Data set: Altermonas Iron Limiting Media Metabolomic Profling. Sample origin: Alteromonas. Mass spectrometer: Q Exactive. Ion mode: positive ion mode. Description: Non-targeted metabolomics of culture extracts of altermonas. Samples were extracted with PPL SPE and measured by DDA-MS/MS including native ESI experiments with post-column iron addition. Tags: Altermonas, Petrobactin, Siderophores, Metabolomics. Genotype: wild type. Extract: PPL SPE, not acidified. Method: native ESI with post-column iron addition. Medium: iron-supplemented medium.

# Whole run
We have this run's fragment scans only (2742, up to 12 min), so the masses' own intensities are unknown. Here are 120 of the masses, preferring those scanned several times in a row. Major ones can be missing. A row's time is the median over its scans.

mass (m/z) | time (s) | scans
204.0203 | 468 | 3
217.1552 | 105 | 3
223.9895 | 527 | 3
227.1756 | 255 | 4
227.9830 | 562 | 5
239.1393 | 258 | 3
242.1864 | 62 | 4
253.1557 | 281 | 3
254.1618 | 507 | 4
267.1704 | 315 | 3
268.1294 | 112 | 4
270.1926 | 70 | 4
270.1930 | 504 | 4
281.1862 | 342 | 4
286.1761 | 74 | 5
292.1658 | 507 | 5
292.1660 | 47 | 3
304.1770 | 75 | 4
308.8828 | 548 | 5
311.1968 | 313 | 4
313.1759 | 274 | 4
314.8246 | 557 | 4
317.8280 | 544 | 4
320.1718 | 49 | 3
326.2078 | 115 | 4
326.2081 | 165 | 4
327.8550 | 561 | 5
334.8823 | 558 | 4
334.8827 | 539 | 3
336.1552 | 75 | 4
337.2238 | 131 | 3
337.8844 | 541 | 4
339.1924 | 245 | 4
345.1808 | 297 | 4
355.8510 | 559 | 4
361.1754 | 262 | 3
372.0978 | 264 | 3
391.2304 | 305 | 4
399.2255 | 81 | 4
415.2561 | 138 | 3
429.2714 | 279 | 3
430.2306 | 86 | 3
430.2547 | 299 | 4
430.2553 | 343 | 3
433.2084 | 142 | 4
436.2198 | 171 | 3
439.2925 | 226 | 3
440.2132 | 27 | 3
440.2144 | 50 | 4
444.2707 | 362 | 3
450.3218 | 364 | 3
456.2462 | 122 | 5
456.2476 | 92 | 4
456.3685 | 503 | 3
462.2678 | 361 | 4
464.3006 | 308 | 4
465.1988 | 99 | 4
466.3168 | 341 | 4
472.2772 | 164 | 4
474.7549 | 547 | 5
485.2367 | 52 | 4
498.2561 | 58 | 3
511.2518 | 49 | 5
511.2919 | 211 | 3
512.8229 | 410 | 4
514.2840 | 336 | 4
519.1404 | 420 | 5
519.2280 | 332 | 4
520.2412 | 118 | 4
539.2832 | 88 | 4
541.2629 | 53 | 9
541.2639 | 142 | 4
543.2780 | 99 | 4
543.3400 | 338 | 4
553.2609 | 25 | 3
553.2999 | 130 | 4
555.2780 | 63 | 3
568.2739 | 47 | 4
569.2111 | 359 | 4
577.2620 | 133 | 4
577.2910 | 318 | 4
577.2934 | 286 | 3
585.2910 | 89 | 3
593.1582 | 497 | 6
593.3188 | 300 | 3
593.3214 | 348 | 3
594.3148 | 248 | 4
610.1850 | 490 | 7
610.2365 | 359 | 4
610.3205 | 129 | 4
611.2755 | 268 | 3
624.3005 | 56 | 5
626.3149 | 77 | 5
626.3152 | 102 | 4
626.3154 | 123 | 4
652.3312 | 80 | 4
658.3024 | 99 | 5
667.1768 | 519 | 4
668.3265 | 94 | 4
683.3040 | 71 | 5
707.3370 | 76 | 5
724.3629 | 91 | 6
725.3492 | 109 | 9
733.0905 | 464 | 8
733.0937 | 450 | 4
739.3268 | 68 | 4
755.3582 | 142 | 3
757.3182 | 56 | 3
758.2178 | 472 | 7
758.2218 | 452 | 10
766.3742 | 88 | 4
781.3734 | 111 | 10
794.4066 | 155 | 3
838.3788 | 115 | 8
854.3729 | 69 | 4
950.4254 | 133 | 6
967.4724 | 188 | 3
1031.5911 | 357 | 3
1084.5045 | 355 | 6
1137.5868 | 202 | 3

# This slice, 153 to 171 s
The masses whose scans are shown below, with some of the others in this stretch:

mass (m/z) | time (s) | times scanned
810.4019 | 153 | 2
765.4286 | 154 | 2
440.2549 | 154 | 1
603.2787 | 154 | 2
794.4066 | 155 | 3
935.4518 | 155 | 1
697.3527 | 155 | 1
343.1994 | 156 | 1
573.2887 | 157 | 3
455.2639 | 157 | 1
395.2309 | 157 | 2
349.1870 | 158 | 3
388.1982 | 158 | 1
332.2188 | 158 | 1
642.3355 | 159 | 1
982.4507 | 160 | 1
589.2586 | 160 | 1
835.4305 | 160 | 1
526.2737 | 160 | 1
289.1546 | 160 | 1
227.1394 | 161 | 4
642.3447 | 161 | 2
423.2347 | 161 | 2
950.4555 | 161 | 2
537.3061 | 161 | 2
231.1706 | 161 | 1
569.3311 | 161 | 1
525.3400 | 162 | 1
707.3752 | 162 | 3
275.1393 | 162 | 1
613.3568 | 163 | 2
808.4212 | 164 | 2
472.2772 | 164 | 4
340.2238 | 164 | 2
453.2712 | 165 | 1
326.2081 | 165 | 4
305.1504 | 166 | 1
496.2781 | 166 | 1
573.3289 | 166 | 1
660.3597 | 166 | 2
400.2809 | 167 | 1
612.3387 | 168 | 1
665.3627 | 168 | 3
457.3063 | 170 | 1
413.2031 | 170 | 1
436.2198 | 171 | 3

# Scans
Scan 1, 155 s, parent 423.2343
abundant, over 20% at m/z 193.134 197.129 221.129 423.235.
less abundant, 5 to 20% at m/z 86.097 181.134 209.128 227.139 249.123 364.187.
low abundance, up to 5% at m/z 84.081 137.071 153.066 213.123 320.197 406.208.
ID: Low-mass fragments fit 86.097 C5H12N+, 84.081 C5H10N+. Formula: undetermined. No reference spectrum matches.

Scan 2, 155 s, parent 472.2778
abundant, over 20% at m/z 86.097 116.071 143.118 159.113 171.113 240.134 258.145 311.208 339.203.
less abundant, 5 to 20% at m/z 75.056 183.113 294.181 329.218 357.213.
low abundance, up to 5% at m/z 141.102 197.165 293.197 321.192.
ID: Likely formula C21H37N5O7 ([M+H]+, ion C21H38N5O7+). Estimated probability 0.99.
Annotated peaks: m/z 75.056 C2H7N2O+; m/z 86.097 C5H12N+; m/z 116.071 C5H10NO2+; m/z 141.102 C7H13N2O+; m/z 143.118 C7H15N2O+; m/z 159.113 C7H15N2O2+; m/z 171.113 C8H15N2O2+; m/z 183.113 C9H15N2O2+; m/z 197.165 C11H21N2O+; m/z 240.134 C11H18N3O3+; m/z 258.145 C11H20N3O4+; m/z 294.181 C15H24N3O3+; m/z 329.218 C15H29N4O4+; m/z 339.203 C16H27N4O4+; m/z 357.213 C16H29N4O5+

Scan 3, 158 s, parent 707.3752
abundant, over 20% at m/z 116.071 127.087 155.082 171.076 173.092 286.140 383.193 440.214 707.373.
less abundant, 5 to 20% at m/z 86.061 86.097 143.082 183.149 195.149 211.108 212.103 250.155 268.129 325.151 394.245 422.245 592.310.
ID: Best ion formula, uncertain: C32H51N8O10+. Estimated probability 0.63.
Annotated peaks: m/z 86.061 C4H8NO+; m/z 86.097 C5H12N+; m/z 116.071 C5H10NO2+; m/z 127.087 C6H11N2O+; m/z 143.082 C6H11N2O2+; m/z 155.082 C7H11N2O2+; m/z 171.076 C7H11N2O3+; m/z 173.092 C7H13N2O3+; m/z 183.149 C10H19N2O+; m/z 195.149 C11H19N2O+; m/z 211.108 C10H15N2O3+; m/z 212.103 C9H14N3O3+; m/z 250.155 C13H20N3O2+; m/z 268.129 C12H18N3O4+; m/z 286.140 C12H20N3O5+; m/z 325.151 C14H21N4O5+; m/z 422.245 C25H32N3O3+; m/z 440.214 C19H30N5O7+; m/z 592.310 C27H42N7O8+; m/z 707.373 precursor

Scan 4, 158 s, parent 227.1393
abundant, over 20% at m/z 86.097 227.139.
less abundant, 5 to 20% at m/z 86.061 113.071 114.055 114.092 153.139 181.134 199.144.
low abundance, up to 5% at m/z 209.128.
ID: The ion is C11H19N2O3+. Estimated probability 1.00. Likely class: Carboxylic acids and derivatives.
Annotated peaks: m/z 86.061 C4H8NO+; m/z 86.097 C5H12N+; m/z 113.071 C5H9N2O+; m/z 114.055 C5H8NO2+; m/z 114.092 C6H12NO+; m/z 153.139 C9H17N2+ (C2H2O3 lost); m/z 181.134 C10H17N2O+ (CH2O2 lost); m/z 199.144 C10H19N2O2+ (CO lost); m/z 209.128 C11H17N2O2+ (H2O lost); m/z 227.139 precursor

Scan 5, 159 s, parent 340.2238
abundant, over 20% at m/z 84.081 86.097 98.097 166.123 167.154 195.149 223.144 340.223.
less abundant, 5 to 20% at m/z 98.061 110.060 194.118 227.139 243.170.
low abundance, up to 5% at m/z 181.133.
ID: Likely formula C17H29N3O4 ([M+H]+, ion C17H30N3O4+). Estimated probability 0.90.
Annotated peaks: m/z 84.081 C5H10N+; m/z 86.097 C5H12N+; m/z 98.061 C5H8NO+; m/z 98.097 C6H12N+; m/z 110.060 C6H8NO+; m/z 166.123 C10H16NO+; m/z 167.154 C10H19N2+; m/z 181.133 C10H17N2O+; m/z 194.118 C11H16NO2+; m/z 195.149 C11H19N2O+; m/z 223.144 C12H19N2O2+; m/z 227.139 C11H19N2O3+; m/z 243.170 C12H23N2O3+ (C5H7NO lost); m/z 340.223 precursor

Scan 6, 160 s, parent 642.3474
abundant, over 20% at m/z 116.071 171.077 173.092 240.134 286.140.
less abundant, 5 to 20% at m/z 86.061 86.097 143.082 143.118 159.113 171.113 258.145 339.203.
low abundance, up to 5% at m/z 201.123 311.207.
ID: The ion is C28H48N7O10+. Estimated probability 0.93. Likely class: Carboxylic acids and derivatives.
Annotated peaks: m/z 86.061 C4H8NO+; m/z 86.097 C5H12N+; m/z 116.071 C5H10NO2+; m/z 143.082 C6H11N2O2+; m/z 143.118 C7H15N2O+; m/z 159.113 C7H15N2O2+; m/z 171.077 C7H11N2O3+; m/z 171.113 C8H15N2O2+; m/z 173.092 C7H13N2O3+; m/z 201.123 C9H17N2O3+; m/z 240.134 C11H18N3O3+; m/z 258.145 C11H20N3O4+; m/z 286.140 C12H20N3O5+

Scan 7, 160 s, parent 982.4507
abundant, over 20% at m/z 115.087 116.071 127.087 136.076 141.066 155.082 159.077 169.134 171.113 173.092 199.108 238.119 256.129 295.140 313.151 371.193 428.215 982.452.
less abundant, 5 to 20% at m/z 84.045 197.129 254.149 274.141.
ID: Low-mass fragments fit 173.092 C7H13N2O3+, 171.113 C8H15N2O2+, 169.134 C9H17N2O+, 159.077 C6H11N2O3+, 155.082 C7H11N2O2+, 141.066 C6H9N2O2+, 136.076 C8H10NO+, 127.087 C6H11N2O+, 116.071 C5H10NO2+, 115.087 C5H11N2O+, 84.045 C4H6NO+. Formula: undetermined. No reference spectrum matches.

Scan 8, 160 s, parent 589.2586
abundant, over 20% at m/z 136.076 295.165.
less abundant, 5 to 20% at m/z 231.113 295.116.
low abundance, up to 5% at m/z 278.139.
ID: Low-mass fragments fit 136.076 C8H10NO+. Formula candidates: C30H41N2O8S+, score 0.33. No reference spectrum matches.

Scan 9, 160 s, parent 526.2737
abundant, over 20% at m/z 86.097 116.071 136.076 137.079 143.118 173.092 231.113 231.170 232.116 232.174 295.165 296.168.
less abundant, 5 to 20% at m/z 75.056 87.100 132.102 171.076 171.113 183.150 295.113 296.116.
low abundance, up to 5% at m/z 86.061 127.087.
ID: Low-mass fragments fit 173.092 C7H13N2O3+, 171.113 C8H15N2O2+, 171.076 C7H11N2O3+, 143.118 C7H15N2O+, 136.076 C8H10NO+, 132.102 C6H14NO2+, 116.071 C5H10NO2+, 86.097 C5H12N+, 75.056 C2H7N2O+. Formula candidates: C29H40N3O4S+, score 0.33. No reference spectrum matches.

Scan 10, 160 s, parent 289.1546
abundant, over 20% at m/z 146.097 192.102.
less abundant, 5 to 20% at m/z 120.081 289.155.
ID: C16H21N2O3+ fits the precursor's mass; [M+H]+ of C16H20N2O3. Structure not assigned.
Annotated peaks: m/z 120.081 C8H10N+; m/z 146.097 C10H12N+; m/z 192.102 C11H14NO2+ (C5H7NO lost); m/z 289.155 precursor

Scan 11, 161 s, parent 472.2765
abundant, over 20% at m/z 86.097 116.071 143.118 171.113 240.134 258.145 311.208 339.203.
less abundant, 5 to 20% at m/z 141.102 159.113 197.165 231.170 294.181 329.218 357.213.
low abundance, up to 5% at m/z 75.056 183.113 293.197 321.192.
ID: Likely formula C21H37N5O7 ([M+H]+, ion C21H38N5O7+). Estimated probability 0.99.
Annotated peaks: m/z 75.056 C2H7N2O+; m/z 86.097 C5H12N+; m/z 116.071 C5H10NO2+; m/z 141.102 C7H13N2O+; m/z 143.118 C7H15N2O+; m/z 159.113 C7H15N2O2+; m/z 171.113 C8H15N2O2+; m/z 183.113 C9H15N2O2+; m/z 197.165 C11H21N2O+; m/z 231.170 C11H23N2O3+; m/z 240.134 C11H18N3O3+; m/z 258.145 C11H20N3O4+; m/z 293.197 C15H25N4O2+; m/z 294.181 C15H24N3O3+; m/z 329.218 C15H29N4O4+; m/z 339.203 C16H27N4O4+; m/z 357.213 C16H29N4O5+

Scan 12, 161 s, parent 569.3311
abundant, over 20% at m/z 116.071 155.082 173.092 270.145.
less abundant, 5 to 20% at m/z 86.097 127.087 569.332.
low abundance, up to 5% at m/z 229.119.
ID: Best ion formula, uncertain: C26H45N6O8+. Estimated probability 0.86.
Annotated peaks: m/z 86.097 C5H12N+; m/z 116.071 C5H10NO2+; m/z 127.087 C6H11N2O+; m/z 155.082 C7H11N2O2+; m/z 173.092 C7H13N2O3+; m/z 229.119 C10H17N2O4+; m/z 270.145 C12H20N3O4+; m/z 569.332 precursor

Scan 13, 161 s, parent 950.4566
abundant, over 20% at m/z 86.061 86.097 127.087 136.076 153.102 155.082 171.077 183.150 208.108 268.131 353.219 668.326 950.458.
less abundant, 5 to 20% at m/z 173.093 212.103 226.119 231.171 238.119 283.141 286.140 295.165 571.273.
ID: Low-mass fragments fit 173.093 C7H13N2O3+, 171.077 C7H11N2O3+, 155.082 C7H11N2O2+, 153.102 C8H13N2O+, 136.076 C8H10NO+, 127.087 C6H11N2O+, 86.097 C5H12N+, 86.061 C4H8NO+. Formula: undetermined. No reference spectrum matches.

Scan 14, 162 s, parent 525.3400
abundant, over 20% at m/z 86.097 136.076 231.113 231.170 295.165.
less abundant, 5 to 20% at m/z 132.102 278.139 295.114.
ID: Low-mass fragments fit 136.076 C8H10NO+, 132.102 C6H14NO2+, 86.097 C5H12N+. Formula: undetermined. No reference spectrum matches.

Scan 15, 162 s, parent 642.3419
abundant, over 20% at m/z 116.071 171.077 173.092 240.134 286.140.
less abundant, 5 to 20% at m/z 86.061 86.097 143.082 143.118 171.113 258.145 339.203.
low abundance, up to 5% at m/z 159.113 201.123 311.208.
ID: Low-mass fragments fit 173.092 C7H13N2O3+, 171.113 C8H15N2O2+, 171.077 C7H11N2O3+, 143.118 C7H15N2O+, 143.082 C6H11N2O2+, 116.071 C5H10NO2+, 86.097 C5H12N+, 86.061 C4H8NO+. Formula: undetermined. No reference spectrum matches.

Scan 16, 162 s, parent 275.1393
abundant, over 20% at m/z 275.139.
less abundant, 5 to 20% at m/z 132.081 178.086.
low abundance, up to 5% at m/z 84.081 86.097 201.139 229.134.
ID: Likely formula C15H18N2O3 ([M+H]+, ion C15H19N2O3+). Estimated probability 0.88.
Annotated peaks: m/z 84.081 C5H10N+; m/z 86.097 C5H12N+; m/z 132.081 C9H10N+; m/z 178.086 C10H12NO2+ (C5H7NO lost); m/z 201.139 C13H17N2+ (C2H2O3 lost); m/z 229.134 C14H17N2O+ (CH2O2 lost); m/z 275.139 precursor
Possible structures for C15H18N2O3 [M+H]+ (probability): O=C(O)C1Cc2ccccc2CN1C(=O)C1CCCN1 (16%); O=C(O)C1c2ccccc2CCN1C(=O)C1CCCN1 (5%); O=C(O)C1CCCN1C(=O)C1Cc2ccccc2CN1 (3%); something else (76%)

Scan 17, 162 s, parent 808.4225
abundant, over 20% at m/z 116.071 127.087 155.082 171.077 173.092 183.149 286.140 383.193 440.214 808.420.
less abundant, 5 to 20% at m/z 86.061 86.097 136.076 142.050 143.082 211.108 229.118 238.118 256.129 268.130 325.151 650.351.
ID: Low-mass fragments fit 173.092 C7H13N2O3+, 171.077 C7H11N2O3+, 155.082 C7H11N2O2+, 143.082 C6H11N2O2+, 142.050 C6H8NO3+, 136.076 C8H10NO+, 127.087 C6H11N2O+, 116.071 C5H10NO2+, 86.097 C5H12N+, 86.061 C4H8NO+. Formula: undetermined. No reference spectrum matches.

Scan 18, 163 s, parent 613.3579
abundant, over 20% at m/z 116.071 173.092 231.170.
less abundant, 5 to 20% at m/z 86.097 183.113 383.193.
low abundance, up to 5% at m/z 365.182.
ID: Best ion formula, uncertain: C28H49N6O9+. Estimated probability 0.71.
Annotated peaks: m/z 86.097 C5H12N+; m/z 116.071 C5H10NO2+; m/z 173.092 C7H13N2O3+; m/z 183.113 C9H15N2O2+; m/z 231.170 C11H23N2O3+; m/z 383.193 C17H27N4O6+

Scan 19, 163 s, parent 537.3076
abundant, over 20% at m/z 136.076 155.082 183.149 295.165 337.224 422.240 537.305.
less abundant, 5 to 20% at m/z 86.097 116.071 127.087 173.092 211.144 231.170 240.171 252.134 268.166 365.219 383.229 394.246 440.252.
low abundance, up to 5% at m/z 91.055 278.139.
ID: Low-mass fragments fit 173.092 C7H13N2O3+, 155.082 C7H11N2O2+, 136.076 C8H10NO+, 127.087 C6H11N2O+, 116.071 C5H10NO2+, 86.097 C5H12N+. Formula candidates: C30H41N4O5+, score 0.27. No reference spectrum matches.

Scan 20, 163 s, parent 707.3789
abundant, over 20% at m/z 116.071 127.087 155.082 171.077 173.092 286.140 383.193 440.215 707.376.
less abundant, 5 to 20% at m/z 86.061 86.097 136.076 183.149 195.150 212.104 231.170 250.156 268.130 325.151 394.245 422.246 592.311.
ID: Low-mass fragments fit 173.092 C7H13N2O3+, 171.077 C7H11N2O3+, 155.082 C7H11N2O2+, 136.076 C8H10NO+, 127.087 C6H11N2O+, 116.071 C5H10NO2+, 86.097 C5H12N+, 86.061 C4H8NO+. Formula: undetermined. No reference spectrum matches.

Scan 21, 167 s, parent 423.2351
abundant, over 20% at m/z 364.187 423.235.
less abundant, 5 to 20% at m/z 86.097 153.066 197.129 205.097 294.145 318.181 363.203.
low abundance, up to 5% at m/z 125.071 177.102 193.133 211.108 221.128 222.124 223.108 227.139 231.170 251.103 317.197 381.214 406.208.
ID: Formula candidates: C19H31N6O5+, score 0.58. Top candidate: [M+H]+ of C19H30N6O5. Assuming C19H31N6O5+: fragment formulas: 406.208 C19H28N5O5+, 381.214 C18H29N4O5+, 364.187 C18H26N3O5+, 363.203 C18H27N4O4+, 318.181 C17H24N3O3+, 317.197 C17H25N4O2+, 294.145 C14H20N3O4+, 251.103 C12H15N2O4+, 231.170 C11H23N2O3+, 227.139 C11H19N2O3+, 223.108 C11H15N2O3+, 222.124 C11H16N3O2+, 221.128 C12H17N2O2+, 211.108 C10H15N2O3+, 205.097 C11H13N2O2+, 197.129 C10H17N2O2+, 177.102 C10H13N2O+, 153.066 C7H9N2O2+, 125.071 C6H9N2O+, 86.097 C5H12N+. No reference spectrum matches.

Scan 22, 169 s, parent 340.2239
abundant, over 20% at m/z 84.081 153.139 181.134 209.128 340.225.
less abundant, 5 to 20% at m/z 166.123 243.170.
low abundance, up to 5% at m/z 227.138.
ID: Formula candidates: C17H30N3O4+, score 0.88. Top candidate: [M+H]+ of C17H29N3O4. Assuming C17H30N3O4+: peaks explained: 243.170 C12H23N2O3+, 209.128 C11H17N2O2+, 181.134 C10H17N2O+, 166.123 C10H16NO+, 153.139 C9H17N2+, 84.081 C5H10N+. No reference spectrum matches.

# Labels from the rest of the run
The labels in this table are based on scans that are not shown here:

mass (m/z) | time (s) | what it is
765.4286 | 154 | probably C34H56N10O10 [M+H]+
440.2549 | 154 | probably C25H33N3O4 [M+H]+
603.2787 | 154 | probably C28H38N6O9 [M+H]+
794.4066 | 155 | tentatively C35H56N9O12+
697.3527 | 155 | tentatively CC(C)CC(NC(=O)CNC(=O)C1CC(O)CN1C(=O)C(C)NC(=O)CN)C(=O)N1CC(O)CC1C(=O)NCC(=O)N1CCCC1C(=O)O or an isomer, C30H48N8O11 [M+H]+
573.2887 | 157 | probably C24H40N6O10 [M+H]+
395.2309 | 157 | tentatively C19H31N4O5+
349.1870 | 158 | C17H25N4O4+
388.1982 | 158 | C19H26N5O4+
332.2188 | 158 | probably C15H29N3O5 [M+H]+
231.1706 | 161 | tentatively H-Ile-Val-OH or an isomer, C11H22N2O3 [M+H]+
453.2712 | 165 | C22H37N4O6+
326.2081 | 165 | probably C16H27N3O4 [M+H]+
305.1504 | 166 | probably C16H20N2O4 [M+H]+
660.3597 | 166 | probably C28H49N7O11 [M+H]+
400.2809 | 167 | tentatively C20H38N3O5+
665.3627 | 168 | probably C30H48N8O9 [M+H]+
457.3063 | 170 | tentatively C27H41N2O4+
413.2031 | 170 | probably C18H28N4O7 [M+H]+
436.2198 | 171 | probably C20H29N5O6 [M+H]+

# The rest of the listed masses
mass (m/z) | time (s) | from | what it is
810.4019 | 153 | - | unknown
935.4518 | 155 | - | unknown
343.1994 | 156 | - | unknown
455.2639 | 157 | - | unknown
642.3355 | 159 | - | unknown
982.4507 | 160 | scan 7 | unknown
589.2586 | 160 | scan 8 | unknown
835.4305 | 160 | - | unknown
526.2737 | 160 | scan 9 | unknown
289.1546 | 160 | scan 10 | probably C16H20N2O3 [M+H]+
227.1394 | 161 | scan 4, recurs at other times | C11H19N2O3+ (perhaps background, or a peak's tail)
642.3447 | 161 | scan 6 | C28H48N7O10+
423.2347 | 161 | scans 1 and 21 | unknown
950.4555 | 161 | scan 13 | unknown
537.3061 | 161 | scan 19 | unknown
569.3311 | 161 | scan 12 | tentatively C26H45N6O8+
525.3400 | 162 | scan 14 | unknown
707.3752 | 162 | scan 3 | tentatively C32H51N8O10+
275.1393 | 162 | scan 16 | probably C15H18N2O3 [M+H]+
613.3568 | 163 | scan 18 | tentatively C28H49N6O9+
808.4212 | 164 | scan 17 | unknown
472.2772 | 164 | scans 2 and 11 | probably C21H37N5O7 [M+H]+
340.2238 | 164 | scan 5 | probably C17H29N3O4 [M+H]+
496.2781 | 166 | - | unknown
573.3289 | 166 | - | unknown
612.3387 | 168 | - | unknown